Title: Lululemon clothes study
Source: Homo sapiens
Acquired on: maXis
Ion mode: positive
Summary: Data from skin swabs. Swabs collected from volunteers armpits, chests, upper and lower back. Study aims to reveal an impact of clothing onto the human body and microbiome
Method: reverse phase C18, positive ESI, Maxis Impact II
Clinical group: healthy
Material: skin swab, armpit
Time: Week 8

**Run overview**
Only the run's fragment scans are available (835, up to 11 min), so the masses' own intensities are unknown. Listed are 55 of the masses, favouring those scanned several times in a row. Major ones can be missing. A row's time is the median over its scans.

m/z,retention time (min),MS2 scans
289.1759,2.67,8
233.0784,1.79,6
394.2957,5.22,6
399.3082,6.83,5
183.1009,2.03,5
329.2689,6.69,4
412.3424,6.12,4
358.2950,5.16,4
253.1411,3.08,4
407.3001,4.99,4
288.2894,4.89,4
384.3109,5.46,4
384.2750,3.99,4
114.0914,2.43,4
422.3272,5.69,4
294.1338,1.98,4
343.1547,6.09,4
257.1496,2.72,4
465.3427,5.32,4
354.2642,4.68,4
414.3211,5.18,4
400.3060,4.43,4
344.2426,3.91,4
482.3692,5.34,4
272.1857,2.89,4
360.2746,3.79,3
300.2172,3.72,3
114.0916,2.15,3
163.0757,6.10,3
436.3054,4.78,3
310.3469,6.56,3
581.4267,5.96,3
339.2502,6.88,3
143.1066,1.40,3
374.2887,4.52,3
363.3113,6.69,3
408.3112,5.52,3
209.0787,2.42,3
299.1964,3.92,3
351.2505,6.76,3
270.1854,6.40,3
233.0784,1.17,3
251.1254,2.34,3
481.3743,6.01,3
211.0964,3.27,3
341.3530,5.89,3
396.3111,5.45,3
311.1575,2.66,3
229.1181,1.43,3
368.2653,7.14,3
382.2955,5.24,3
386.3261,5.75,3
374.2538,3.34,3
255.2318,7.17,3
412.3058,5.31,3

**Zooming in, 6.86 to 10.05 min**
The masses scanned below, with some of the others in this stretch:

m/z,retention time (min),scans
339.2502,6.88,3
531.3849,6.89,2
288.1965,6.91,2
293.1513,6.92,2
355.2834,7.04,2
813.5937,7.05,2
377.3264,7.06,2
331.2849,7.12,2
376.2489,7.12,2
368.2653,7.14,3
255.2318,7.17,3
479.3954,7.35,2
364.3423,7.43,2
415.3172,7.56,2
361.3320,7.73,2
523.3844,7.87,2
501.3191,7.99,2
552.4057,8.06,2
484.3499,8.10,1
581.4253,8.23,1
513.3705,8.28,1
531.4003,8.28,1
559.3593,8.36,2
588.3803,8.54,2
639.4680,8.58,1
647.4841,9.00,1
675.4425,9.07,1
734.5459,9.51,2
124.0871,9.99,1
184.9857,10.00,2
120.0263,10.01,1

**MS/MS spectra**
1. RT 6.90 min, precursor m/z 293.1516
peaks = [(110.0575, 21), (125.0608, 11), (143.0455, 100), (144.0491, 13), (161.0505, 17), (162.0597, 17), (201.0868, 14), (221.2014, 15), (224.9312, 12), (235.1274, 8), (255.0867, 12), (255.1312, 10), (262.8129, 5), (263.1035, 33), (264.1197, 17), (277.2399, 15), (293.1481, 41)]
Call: Likely formula C18H22O2 ([M+Na]+, ion C18H22NaO2+). Another ion of the same compound would help confirm this.
Annotated peaks:
- 293.1481 C18H22NaO2+ precursor
- 263.1035 C16H16NaO2+ (loss of C2H6)
- 201.0868 C11H14NaO2+ (loss of C7H8)
- 143.0455 C8H8NaO+
- 125.0608 C7H9O2+

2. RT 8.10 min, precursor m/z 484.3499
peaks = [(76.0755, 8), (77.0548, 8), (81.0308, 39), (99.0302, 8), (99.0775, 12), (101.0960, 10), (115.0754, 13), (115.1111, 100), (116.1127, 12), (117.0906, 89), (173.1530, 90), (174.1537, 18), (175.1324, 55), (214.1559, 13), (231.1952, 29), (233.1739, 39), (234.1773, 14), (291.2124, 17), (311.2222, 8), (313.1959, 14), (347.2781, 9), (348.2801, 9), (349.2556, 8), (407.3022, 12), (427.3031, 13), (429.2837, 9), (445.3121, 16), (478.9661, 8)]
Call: Likely formula C23H46O9 ([M+NH4]+, ion C23H50NO9+). A better scan would help confirm this.
Annotated peaks:
- 407.3022 C21H43O7+ (loss of C2H7NO2)
- 349.2556 C18H37O6+
- 347.2781 C19H39O5+
- 233.1739 C12H25O4+
- 231.1952 C13H27O3+
- 175.1324 C9H19O3+
- 173.1530 C10H21O2+
- 117.0906 C6H13O2+
- 115.1111 C7H15O+
- 115.0754 C6H11O2+
- 101.0960 C6H13O+

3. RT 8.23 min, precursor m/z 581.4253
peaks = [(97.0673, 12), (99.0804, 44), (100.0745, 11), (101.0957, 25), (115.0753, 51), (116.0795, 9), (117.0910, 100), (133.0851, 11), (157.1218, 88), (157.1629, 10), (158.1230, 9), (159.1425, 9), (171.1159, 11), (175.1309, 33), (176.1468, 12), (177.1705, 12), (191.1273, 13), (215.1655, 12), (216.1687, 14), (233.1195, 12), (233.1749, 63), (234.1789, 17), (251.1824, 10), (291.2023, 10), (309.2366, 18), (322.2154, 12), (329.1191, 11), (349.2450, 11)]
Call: Tentative composition C30H61O10+.
Annotated peaks:
- 251.1824 C19H23+
- 233.1749 C12H25O4+
- 233.1195 C14H17O3+
- 215.1655 C12H23O3+
- 191.1273 C9H19O4+
- 175.1309 C9H19O3+
- 171.1159 C13H15+
- 157.1218 C9H17O2+
- 133.0851 C6H13O3+
- 117.0910 C6H13O2+
- 115.0753 C6H11O2+
- 101.0957 C6H13O+
- 99.0804 C6H11O+
Ranked candidates:
- PPG (10), CC(O)COC(C)COC(C)COC(C)COC(C)COC(C)COC(C)COC(C)COC(C)COC(C)CO as [M+H-H2O]+ 19%
- CCC(C)(C)C(=O)OCC(C)OCC(C)OCC(C)OCC(C)OCC(C)OCC(C)OCC(C)OCC(C)O as [M+H]+ 6%
- CCC(C)(C)C(=O)OC(C)COC(C)COC(C)COC(C)COC(C)COC(C)COC(C)COC(C)CO as [M+H]+ 5%
- not listed 70%

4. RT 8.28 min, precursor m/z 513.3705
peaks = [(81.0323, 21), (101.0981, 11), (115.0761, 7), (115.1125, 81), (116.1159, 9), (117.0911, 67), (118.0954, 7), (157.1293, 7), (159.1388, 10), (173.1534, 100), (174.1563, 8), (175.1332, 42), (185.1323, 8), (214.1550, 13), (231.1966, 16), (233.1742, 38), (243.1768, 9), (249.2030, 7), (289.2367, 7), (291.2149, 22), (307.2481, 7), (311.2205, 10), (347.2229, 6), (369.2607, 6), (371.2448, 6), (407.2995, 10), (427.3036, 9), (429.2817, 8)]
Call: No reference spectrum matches. Formula candidates: C28H53N2O4S+, score 0.19.

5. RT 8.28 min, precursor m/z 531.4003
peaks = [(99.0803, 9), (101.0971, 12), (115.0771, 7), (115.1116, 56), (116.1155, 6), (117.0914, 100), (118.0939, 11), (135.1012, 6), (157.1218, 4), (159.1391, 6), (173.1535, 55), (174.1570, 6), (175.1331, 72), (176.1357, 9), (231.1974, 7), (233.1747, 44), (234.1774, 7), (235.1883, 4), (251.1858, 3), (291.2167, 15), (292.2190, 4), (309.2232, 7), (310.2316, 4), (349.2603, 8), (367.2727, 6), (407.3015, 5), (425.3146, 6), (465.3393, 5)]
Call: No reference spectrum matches. Formula: undetermined. Small ions: 135.1012 C6H15O3+, 115.0771 C6H11O2+.

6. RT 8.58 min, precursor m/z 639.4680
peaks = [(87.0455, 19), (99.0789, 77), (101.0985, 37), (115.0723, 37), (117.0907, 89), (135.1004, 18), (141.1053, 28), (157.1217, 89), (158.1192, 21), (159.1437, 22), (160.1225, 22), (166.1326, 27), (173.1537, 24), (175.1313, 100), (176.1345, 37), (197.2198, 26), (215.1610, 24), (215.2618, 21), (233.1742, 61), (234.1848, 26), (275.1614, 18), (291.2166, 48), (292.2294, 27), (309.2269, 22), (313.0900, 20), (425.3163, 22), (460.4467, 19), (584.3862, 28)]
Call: Tentative composition C33H67O11+.
Annotated peaks:
- 309.2269 C15H33O6+
- 291.2166 C15H31O5+
- 275.1614 C17H23O3+
- 233.1742 C12H25O4+
- 175.1313 C9H19O3+
- 173.1537 C10H21O2+
- 157.1217 C9H17O2+
- 135.1004 C6H15O3+
- 117.0907 C6H13O2+
- 99.0789 C6H11O+
- 87.0455 C4H7O2+
Ranked candidates for C33H66O11 [M+H]+:
- C=CCOCCCOCCCOCCCOCCCOCCCOCCCOCCCOCCCOCCCOCC(C)O 28%
- CCC(C)(C)C(=O)OCC(C)OCC(C)OCC(C)OCC(C)OCC(C)OCC(C)OCC(C)OCC(C)OCC(C)O 11%
- not listed 61%

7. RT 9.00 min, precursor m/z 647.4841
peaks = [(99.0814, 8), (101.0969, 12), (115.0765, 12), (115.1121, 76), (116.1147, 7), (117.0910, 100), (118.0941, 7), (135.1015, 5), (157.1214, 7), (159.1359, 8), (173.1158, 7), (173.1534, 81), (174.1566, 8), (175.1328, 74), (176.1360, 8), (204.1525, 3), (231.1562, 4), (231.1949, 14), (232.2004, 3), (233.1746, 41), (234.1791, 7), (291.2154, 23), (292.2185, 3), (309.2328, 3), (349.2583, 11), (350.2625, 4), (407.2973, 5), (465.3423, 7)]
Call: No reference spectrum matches. Formula candidates: C34H67N2O9+, score 0.09.

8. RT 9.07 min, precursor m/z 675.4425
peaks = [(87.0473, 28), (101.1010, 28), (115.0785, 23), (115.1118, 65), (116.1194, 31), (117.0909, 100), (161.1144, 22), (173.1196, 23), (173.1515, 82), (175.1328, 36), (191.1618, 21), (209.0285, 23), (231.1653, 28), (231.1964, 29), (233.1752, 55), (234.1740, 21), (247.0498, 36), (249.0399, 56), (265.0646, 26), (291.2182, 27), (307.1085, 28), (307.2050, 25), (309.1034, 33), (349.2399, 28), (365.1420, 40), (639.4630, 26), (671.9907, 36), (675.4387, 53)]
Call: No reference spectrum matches. Formula: undetermined. Losses from the precursor: HCl to 639.4630. Small ions: 116.1194 C5H14N3+.

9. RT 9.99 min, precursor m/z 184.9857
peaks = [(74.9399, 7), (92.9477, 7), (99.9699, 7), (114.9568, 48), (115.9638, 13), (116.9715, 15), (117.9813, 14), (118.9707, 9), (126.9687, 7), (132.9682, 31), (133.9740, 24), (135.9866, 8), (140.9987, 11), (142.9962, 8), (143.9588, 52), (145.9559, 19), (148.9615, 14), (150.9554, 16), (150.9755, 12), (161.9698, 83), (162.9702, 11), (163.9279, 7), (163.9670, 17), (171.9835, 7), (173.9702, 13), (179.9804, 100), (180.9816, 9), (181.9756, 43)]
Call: Likely inorganic or metal-containing ion.

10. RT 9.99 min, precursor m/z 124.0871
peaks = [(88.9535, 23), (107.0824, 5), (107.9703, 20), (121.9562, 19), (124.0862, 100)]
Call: Tentative composition C6H10N3+. A better scan would help confirm this.

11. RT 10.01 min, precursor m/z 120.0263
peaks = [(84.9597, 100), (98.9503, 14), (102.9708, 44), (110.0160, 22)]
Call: Likely inorganic or metal-containing ion.

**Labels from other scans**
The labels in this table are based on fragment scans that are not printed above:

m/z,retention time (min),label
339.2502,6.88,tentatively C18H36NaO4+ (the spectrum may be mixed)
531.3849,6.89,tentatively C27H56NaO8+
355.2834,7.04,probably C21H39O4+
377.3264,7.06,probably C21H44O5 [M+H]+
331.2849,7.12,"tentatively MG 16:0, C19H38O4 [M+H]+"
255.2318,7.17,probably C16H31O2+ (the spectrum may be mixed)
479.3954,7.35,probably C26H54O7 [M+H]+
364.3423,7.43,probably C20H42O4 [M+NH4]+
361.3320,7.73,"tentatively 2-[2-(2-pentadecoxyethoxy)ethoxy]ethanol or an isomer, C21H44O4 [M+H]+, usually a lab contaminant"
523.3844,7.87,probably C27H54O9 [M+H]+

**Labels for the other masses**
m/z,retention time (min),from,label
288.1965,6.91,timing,probably [M+NH4]+ of the molecule that gives 293.1513 (C18H22O2)
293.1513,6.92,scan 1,probably C18H22O2 [M+Na]+
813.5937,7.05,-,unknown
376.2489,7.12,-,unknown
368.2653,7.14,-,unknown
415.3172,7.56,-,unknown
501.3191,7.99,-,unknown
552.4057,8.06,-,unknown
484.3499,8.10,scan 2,probably C23H46O9 [M+NH4]+
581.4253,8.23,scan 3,tentatively C30H61O10+
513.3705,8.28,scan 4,unknown
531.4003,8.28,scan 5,unknown
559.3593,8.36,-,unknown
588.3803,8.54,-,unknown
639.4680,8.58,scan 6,tentatively C33H67O11+
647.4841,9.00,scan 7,unknown
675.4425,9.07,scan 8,unknown
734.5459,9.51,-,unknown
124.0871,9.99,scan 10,tentatively C6H10N3+
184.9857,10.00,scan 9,probably an inorganic or metal-containing ion
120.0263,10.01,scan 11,probably an inorganic or metal-containing ion

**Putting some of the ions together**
- At 6.92 min, 2 masses probably come from one molecule, C18H22O2: 293.1513 [M+Na]+ and 288.1965 [M+NH4]+.